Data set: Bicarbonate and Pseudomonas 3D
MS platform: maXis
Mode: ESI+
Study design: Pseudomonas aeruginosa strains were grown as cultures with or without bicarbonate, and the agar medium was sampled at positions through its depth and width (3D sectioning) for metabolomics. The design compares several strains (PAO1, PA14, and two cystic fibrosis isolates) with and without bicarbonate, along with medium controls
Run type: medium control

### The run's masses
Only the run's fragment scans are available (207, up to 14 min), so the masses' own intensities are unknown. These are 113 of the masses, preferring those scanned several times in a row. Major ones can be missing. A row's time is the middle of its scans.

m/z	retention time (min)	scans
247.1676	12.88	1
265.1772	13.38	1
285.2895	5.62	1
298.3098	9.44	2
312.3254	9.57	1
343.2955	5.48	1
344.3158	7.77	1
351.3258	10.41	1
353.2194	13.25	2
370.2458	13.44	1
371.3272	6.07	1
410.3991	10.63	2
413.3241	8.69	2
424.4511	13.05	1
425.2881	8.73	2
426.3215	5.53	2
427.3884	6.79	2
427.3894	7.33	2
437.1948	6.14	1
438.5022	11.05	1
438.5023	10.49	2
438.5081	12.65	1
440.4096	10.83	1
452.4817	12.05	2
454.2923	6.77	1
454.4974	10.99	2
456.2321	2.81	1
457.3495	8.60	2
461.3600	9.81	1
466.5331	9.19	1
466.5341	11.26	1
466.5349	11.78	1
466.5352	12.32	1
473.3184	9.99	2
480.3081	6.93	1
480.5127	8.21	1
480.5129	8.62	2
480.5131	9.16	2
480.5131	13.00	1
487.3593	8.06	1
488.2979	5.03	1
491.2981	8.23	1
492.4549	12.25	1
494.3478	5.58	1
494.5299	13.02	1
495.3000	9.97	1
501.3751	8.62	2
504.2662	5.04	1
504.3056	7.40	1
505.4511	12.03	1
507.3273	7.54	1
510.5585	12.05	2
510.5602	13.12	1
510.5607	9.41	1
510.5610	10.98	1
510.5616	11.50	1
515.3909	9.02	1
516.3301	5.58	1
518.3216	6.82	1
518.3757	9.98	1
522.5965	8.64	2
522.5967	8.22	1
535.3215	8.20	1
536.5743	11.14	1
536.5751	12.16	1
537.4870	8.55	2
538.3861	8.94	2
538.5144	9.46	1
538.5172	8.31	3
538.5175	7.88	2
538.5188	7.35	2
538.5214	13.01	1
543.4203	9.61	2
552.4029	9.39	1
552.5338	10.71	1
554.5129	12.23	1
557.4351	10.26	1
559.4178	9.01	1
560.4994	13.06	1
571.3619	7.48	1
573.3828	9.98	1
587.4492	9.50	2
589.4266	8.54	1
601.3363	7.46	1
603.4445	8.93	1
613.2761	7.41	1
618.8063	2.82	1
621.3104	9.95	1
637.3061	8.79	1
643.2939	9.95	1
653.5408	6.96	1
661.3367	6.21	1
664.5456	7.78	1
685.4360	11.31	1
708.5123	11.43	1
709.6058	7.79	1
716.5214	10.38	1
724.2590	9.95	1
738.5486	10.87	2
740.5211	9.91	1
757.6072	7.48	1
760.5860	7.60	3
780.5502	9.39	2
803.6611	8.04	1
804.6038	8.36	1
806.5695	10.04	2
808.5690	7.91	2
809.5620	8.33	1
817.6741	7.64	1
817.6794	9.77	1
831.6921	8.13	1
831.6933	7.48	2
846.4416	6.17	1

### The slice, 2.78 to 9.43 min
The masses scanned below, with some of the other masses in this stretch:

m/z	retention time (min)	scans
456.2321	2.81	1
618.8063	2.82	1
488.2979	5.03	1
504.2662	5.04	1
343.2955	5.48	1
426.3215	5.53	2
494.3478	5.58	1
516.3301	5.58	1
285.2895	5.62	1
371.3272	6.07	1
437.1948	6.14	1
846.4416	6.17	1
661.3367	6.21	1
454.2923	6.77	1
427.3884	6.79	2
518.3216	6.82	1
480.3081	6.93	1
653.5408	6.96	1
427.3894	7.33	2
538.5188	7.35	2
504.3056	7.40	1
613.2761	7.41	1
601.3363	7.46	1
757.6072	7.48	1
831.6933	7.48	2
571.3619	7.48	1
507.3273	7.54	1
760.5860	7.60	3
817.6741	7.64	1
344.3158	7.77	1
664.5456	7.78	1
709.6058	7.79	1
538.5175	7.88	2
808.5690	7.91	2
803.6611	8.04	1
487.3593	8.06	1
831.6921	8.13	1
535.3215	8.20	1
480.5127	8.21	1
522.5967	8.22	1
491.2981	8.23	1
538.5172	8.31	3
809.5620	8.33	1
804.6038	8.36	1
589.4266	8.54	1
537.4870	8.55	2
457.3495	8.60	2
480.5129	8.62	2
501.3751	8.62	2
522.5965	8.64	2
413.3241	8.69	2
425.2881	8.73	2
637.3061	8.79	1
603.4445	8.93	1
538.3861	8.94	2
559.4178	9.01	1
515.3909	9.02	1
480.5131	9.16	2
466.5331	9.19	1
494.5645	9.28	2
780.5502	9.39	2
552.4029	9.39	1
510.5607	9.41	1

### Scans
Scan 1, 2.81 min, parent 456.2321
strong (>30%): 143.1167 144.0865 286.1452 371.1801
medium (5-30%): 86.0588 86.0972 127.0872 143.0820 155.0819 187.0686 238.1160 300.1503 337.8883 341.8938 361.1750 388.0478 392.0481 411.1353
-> Fragments with one fitting formula: 127.0872 C6H11N2O+, 86.0972 C5H12N+, 86.0588 C4H8NO+. Often a marker: 86.0972 (leucine or isoleucine immonium); isomers are possible. No formula scored well. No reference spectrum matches.

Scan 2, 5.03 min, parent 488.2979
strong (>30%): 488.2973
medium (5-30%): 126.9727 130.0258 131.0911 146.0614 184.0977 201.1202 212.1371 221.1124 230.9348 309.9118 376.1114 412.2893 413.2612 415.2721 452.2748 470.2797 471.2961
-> Best ion formula, uncertain: C26H43NNaO6+.

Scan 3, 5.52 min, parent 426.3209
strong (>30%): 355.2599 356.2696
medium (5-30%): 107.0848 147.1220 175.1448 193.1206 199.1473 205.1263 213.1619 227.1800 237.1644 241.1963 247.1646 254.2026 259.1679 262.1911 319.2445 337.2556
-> C24H44NO5+; most likely C24H40O5 as [M+NH4]+. No structure assigned. Class: Steroids and steroid derivatives.
Assigned peaks: 356.2696 C24H36O2+•; 355.2599 C24H35O2+; 262.1911 C17H26O2+•; 227.1800 C17H23+; 213.1619 C16H21+; 199.1473 C15H19+; 193.1206 C12H17O2+; 107.0848 C8H11+
Structure candidates for C24H40O5 [M+NH4]+, most likely first: 1beta,3alpha,7alpha-Trihydroxy-5beta-cholan-24-oic Acid, CC(CCC(=O)O)C1CCC2C3C(O)CC4CC(O)CC(O)C4(C)C3CCC12C 13%; cholic acid, CC(CCC(=O)O)C1CCC2C3C(O)CC4CC(O)CCC4(C)C3CC(O)C12C 11%; Muricholic acid, CC(CCC(=O)O)C1CCC2C3C(O)C(O)C4CC(O)CCC4(C)C3CCC12C 9%; avicholic acid, CC(CCC(=O)O)C1C(O)CC2C3C(O)CC4CC(O)CCC4(C)C3CCC21C 3%; 1,3,12-Trihydroxycholan-24-oic acid, CC(CCC(=O)O)C1CCC2C3CCC4CC(O)CC(O)C4(C)C3CC(O)C12C 3%; other 61%

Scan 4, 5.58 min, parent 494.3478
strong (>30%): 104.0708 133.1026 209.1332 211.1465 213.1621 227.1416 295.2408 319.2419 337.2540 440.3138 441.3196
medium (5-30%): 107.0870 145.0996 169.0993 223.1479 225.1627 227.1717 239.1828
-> Composition C28H48NO6+; not identified further.

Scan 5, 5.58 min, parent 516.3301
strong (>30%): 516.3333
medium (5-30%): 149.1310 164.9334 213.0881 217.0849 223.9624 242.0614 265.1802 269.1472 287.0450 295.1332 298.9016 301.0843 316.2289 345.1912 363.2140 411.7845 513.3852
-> Composition C28H47NNaO6+; not identified further. This ion alone may not settle the call.

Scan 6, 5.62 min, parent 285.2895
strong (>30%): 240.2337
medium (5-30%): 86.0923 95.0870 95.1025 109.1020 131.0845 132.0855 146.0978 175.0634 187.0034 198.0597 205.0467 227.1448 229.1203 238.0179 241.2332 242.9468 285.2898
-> Best ion formula, uncertain: C17H37N2O+.
Assigned peaks: 285.2898 C17H37N2O+ (precursor); 240.2337 C15H30NO+ loss of C2H7N; 109.1020 C8H13+
Structure candidates for C17H36N2O [M+H]+, most likely first: N-[2-(dimethylamino)ethyl]tridecanamide, CCCCCCCCCCCCC(=O)NCCN(C)C 20%; N-[3-(Dimethylamino)propyl]dodecanamide, CCCCCCCCCCCC(=O)NCCCN(C)C 6%; N-[3-(ethylamino)propyl]dodecanamide, CCCCCCCCCCCC(=O)NCCCNCC 3%; other 71%

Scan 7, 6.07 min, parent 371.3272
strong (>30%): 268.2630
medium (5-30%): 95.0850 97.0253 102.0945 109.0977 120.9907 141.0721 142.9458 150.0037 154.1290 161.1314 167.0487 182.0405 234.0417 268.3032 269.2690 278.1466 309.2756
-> Best ion formula, uncertain: C21H43N2O3+.

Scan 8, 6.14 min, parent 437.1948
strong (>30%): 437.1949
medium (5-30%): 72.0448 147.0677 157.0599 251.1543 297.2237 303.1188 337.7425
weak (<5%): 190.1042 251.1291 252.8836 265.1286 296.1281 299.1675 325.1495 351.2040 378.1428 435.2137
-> Best ion formula, uncertain: C24H30NaO6+. This scan alone may not settle the call.

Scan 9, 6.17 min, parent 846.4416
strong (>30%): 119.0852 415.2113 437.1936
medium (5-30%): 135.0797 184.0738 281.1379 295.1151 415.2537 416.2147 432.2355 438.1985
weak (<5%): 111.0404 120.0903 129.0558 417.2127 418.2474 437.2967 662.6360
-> Best ion formula, uncertain: C48H64NO12+. This ion alone may not settle the call.
Assigned peaks: 437.1936 C26H29O6+; 432.2355 C24H34NO6+; 417.2127 C20H33O9+; 415.2537 C18H39O10+; 415.2113 C24H31O6+; 295.1151 C15H19O6+; 281.1379 C15H21O5+; 135.0797 C9H11O+; 119.0852 C9H11+

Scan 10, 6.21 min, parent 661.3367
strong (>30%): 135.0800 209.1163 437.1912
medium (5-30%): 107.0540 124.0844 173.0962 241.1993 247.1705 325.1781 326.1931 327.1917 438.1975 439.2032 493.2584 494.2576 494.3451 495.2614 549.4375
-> Best ion formula, uncertain: C39H49O9+. Class: Benzene and substituted derivatives.
Assigned peaks: 494.2576 C37H34O+•; 493.2584 C30H37O6+; 325.1781 C21H25O3+; 247.1705 C16H23O2+; 209.1163 C12H17O3+; 173.0962 C12H13O+; 135.0800 C9H11O+
Structure candidates for C39H48O9 [M+H]+, most likely first: COC(O)COc1ccc(C(C)(C)c2ccc(OCC(O)COc3ccc(C(C)(C)c4ccc(OCC(O)OC)cc4)cc3)cc2)cc1 18%; CC(C)(c1ccc(OCC(O)CO)cc1)c1ccc(OCC(O)COc2ccc(C(C)(C)c3ccc(OCC(O)CO)cc3)cc2)cc1 13%; other 69%

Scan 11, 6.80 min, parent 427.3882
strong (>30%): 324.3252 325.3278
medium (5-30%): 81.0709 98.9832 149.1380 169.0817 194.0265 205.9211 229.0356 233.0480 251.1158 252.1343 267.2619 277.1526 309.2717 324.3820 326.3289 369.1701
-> Best ion formula, uncertain: C25H51N2O3+.
Assigned peaks: 324.3252 C21H42NO+; 81.0709 C6H9+
Structure candidates for C25H50N2O3 [M+H]+, most likely first: carboxymethyl-dimethyl-[3-(octadecanoylamino)propyl]azanium, CCCCCCCCCCCCCCCCCC(=O)NCCC[N+](C)(C)CC(=O)[O-] 38%; CC(C)CCCCCCCCCCCCCCC(=O)NCCC[N+](C)(C)CC(=O)[O-] 6%; other 56%

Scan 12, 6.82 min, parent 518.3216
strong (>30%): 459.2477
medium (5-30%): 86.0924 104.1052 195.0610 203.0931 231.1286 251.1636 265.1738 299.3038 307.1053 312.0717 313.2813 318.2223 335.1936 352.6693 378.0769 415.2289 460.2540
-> Best ion formula, uncertain: C24H50NNaO7P+.

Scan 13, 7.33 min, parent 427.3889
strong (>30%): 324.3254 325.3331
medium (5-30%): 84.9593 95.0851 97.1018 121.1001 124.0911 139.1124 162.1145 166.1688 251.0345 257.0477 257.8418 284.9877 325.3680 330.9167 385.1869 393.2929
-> C25H51N2O3+; most likely C25H50N2O3 as [M+H]+. No structure assigned.
Assigned peaks: 324.3254 C21H42NO+; 162.1145 C10H14N2+•; 139.1124 C9H15O+; 121.1001 C9H13+; 97.1018 C7H13+; 95.0851 C7H11+
Structure candidates for C25H50N2O3 [M+H]+, most likely first: carboxymethyl-dimethyl-[3-(octadecanoylamino)propyl]azanium, CCCCCCCCCCCCCCCCCC(=O)NCCC[N+](C)(C)CC(=O)[O-] 43%; CC(C)CCCCCCCCCCCCCCC(=O)NCCC[N+](C)(C)CC(=O)[O-] 9%; other 48%

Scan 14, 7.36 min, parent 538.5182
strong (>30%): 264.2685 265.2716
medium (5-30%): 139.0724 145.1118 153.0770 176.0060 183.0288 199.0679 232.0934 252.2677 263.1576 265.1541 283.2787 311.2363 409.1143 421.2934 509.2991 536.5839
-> Tentatively the lipid Cer 34:1;O2 (C34H67NO3, [M+H]+). Much of the strong signal is not assigned to this ion.

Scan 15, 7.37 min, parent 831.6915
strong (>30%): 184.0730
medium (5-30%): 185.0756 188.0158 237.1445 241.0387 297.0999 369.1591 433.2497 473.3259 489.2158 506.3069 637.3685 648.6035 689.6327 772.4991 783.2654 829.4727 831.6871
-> Best ion formula, uncertain: C47H96N2O7P+. This scan alone may not settle the call.

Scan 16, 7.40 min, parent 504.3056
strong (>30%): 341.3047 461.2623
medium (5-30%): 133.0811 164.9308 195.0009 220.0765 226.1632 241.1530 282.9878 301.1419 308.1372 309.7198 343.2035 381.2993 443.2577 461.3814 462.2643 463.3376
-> Tentatively the lipid LPE 18:0 (C23H48NO7P, [M+Na]+).

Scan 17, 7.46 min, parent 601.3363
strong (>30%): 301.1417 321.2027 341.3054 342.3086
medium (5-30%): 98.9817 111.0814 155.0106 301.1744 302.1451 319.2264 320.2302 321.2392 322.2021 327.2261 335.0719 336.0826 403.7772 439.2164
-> Best ion formula, uncertain: C27H54O12P+. This scan alone may not settle the call.

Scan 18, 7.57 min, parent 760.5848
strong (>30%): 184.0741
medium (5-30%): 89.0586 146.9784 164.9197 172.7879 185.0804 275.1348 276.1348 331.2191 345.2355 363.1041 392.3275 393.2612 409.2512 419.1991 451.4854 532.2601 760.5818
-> Probably PC 34:1, C42H82NO8P, as [M+H]+.
Assigned peaks: 760.5818 C42H83NO8P+ (precursor); 451.4854 C31H63O+; 393.2612 C23H37O5+; 276.1348 C12H23NO4P+; 185.0804 C9H13O4+

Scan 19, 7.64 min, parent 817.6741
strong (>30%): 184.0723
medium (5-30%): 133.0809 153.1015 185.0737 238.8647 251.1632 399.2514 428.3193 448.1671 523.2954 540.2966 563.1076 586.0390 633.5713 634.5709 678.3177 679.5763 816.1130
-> Tentatively the lipid PC O-38:2 (C46H90NO7P, [M+NH4]+). This scan alone may not settle the call.
Assigned peaks: 679.5763 C37H80N2O6P+; 634.5709 C40H76NO4+; 633.5713 C36H78N2O4P+; 251.1632 C15H23O3+; 184.0723 C5H15NO4P+; 153.1015 C8H13N2O+

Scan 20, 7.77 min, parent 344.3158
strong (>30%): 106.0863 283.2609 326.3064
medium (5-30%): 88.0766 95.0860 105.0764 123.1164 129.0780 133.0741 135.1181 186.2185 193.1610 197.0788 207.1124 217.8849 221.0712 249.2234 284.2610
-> C20H42NO3+; most likely C20H41NO3 as [M+H]+. No structure assigned. Class: Fatty Acyls.
Assigned peaks: 326.3064 C20H40NO2+ loss of H2O; 283.2609 C18H35O2+ loss of C2H7NO; 123.1164 C9H15+; 106.0863 C4H12NO2+; 95.0860 C7H11+; 88.0766 C4H10NO+
Structure candidates for C20H41NO3 [M+H]+, most likely first: N,N-bis(2-hydroxyethyl)hexadecanamide, CCCCCCCCCCCCCCCC(=O)N(CCO)CCO 38%; other 62%

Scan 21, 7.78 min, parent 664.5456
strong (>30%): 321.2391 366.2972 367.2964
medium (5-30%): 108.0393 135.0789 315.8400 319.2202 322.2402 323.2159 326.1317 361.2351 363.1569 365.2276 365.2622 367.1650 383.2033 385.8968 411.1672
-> Best ion formula, uncertain: C40H74NO6+. This scan alone may not settle the call.

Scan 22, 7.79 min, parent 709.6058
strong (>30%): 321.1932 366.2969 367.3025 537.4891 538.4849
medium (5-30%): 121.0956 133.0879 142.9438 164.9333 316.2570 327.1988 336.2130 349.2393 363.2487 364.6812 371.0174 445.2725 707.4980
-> Appears at about the same time as scan 20, and the two masses fit one molecule, C20H41NO3, as [M+H]+ there and [2M+Na]+ here. So this ion is probably C40H82N2NaO6+.
Assigned peaks: 538.4849 C33H64NO4+; 537.4891 C34H65O4+

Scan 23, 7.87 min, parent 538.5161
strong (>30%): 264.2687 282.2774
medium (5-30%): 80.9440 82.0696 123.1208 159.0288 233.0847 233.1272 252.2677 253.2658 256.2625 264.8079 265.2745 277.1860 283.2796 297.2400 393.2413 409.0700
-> Probably Cer 34:1;O2, C34H67NO3, as [M+H]+.
Assigned peaks: 297.2400 C18H33O3+; 282.2774 C18H36NO+; 264.2687 C18H34N+; 256.2625 C16H34NO+; 252.2677 C17H34N+

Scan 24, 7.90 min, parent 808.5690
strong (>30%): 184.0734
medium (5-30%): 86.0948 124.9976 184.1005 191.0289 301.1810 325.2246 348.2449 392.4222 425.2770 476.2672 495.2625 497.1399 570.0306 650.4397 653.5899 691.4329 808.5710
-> C42H83NO11P+; most likely C42H82NO11P as [M+H]+. No structure assigned. Class: Glycerophospholipids.
Assigned peaks: 808.5710 C42H83NO11P+ (precursor); 650.4397 C33H65NO9P+; 392.4222 C27H54N+; 301.1810 C19H25O3+; 184.0734 C5H15NO4P+
Structure candidates, most likely first: CCCCCCCCCCCCCCCC(=O)OCC(COP(=O)([O-])OCC[N+](C)(C)C)OC(=O)CCCCCCCC1OOC(CCCCCCCC)O1 as [M+H]+ 38%; CCCCCCCCCCCCCCCC(=O)OCC(COP(=O)(O)OCC[N+](C)(C)C)OC(=O)CCCCCCCC1OOOC1CCCCCCCC as [M]+ 13%; other 49%

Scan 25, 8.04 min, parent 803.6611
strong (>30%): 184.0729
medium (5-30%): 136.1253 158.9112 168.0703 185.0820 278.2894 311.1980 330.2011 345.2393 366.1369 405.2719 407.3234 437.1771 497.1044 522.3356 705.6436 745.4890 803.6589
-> Best ion formula, uncertain: C45H92N2O7P+.
Assigned peaks: 803.6589 C45H92N2O7P+ (precursor); 330.2011 C13H33NO6P+; 185.0820 C9H13O4+; 184.0729 C5H15NO4P+

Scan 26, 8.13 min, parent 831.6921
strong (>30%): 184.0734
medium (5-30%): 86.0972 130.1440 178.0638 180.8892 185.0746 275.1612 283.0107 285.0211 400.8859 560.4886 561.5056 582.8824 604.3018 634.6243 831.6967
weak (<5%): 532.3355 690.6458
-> Best ion formula, uncertain: C47H96N2O7P+.
Assigned peaks: 831.6967 C47H96N2O7P+ (precursor); 690.6458 C41H89NO4P+; 184.0734 C5H15NO4P+; 86.0972 C5H12N+

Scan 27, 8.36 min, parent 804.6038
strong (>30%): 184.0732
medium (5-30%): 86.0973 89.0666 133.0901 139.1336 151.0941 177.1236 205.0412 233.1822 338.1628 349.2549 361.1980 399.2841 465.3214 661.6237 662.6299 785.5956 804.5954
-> Fragments with one fitting formula: 86.0973 C5H12N+. No formula scored well. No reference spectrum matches.

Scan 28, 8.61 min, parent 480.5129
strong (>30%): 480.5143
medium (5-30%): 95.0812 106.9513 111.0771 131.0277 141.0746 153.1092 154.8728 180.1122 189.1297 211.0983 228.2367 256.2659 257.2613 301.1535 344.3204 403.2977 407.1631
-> Best ion formula, uncertain: C32H66NO+. This scan alone may not settle the call.

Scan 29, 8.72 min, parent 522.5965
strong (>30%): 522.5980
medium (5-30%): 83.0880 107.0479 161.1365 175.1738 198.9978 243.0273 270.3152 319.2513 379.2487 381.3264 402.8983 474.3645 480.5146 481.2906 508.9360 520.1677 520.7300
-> Best ion formula, uncertain: C36H76N+.

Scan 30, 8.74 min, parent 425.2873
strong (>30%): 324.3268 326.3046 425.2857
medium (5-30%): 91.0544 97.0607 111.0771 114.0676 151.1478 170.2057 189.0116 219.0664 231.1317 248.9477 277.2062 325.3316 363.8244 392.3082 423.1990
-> Fragments with one fitting formula: 151.1478 C11H19+, 91.0544 C7H7+. Often a marker: 91.0544 (benzyl or tropylium); isomers are possible. No formula scored well. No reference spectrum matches.

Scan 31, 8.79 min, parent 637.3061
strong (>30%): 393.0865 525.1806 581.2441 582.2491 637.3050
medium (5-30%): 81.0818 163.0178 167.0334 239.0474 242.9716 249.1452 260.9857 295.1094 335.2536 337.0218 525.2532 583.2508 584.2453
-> Losses from the precursor: C4H8 to 581.2441. No formula scored well. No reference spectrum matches.

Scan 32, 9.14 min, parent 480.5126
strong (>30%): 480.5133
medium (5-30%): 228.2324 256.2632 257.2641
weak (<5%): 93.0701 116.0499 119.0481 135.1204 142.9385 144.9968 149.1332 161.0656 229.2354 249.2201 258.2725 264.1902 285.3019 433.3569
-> Best ion formula, uncertain: C32H66NO+. This scan alone may not settle the call.

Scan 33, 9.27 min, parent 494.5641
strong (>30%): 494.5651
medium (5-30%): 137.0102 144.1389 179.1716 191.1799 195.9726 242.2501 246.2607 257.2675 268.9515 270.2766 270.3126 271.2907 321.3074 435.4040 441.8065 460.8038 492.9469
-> Best ion formula, uncertain: C34H72N+. This scan alone may not settle the call. Much of the strong signal is not assigned to this ion.

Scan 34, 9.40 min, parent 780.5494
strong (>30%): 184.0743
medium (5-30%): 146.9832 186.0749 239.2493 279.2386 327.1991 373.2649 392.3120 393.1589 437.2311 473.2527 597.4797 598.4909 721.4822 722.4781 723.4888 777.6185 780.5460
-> Tentatively the lipid PC 36:5 (C44H78NO8P, [M+H]+).
Assigned peaks: 780.5460 C44H79NO8P+ (precursor); 722.4781 C40H69NO8P+ loss of C4H10; 721.4822 C41H70O8P+ loss of C3H9N; 598.4909 C35H69NO4P+; 437.2311 C20H38O8P+; 393.1589 C24H26O3P+; 186.0749 C8H12NO4+; 146.9832 C4H4O4P+

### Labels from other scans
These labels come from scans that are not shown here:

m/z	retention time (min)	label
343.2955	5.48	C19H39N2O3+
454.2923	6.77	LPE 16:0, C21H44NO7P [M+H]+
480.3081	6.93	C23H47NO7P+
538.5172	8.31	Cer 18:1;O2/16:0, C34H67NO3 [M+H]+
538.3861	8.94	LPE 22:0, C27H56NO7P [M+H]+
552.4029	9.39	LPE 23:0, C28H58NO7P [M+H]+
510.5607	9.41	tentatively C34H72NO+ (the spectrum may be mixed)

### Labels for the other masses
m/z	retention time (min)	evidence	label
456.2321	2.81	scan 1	unknown
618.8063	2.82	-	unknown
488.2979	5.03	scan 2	tentatively C26H43NNaO6+
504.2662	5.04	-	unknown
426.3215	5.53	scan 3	probably C24H40O5 [M+NH4]+
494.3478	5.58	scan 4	probably C28H48NO6+
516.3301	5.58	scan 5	probably C28H47NNaO6+
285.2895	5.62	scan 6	tentatively C17H37N2O+
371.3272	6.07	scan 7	tentatively C21H43N2O3+
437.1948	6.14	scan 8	tentatively C24H30NaO6+
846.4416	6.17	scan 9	tentatively C48H64NO12+
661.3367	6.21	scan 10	tentatively C39H49O9+
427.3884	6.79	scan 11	tentatively C25H51N2O3+
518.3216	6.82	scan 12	tentatively C24H50NNaO7P+
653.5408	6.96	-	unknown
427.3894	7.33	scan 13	probably C25H50N2O3 [M+H]+
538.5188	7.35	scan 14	tentatively Cer 34:1;O2, C34H67NO3 [M+H]+ (the spectrum may be mixed)
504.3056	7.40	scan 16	tentatively LPE 18:0, C23H48NO7P [M+Na]+
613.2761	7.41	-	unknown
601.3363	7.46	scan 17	tentatively C27H54O12P+
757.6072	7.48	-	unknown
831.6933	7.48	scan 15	tentatively C47H96N2O7P+
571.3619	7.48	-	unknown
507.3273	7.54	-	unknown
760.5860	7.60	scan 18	likely PC 34:1, C42H82NO8P [M+H]+
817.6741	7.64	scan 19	tentatively PC O-38:2, C46H90NO7P [M+NH4]+
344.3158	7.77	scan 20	probably C20H41NO3 [M+H]+
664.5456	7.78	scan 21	tentatively C40H74NO6+
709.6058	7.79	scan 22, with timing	probably [2M+Na]+ of the molecule that gives 344.3158 (C20H41NO3)
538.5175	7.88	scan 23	likely Cer 34:1;O2, C34H67NO3 [M+H]+
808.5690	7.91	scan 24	probably C42H82NO11P [M+H]+
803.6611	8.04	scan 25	tentatively C45H92N2O7P+
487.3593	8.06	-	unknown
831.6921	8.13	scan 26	tentatively C47H96N2O7P+
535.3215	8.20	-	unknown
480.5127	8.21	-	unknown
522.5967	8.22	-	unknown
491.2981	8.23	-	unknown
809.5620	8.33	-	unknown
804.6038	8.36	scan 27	unknown
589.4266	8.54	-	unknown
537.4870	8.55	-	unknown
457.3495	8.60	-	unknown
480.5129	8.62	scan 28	tentatively C32H66NO+
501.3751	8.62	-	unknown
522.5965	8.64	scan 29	tentatively C36H76N+
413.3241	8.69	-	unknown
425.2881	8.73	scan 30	unknown
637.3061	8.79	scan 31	unknown
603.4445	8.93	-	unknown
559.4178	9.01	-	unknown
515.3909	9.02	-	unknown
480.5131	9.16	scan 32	tentatively C32H66NO+
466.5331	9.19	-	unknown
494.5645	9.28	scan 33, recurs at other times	tentatively C34H72N+ (the spectrum may be mixed) (perhaps background, or a peak's tail)
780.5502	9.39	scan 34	tentatively PC 36:5, C44H78NO8P [M+H]+

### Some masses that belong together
- At 7.77 min, 2 masses probably come from one molecule, C20H41NO3: 344.3158 [M+H]+ and 709.6058 [2M+Na]+.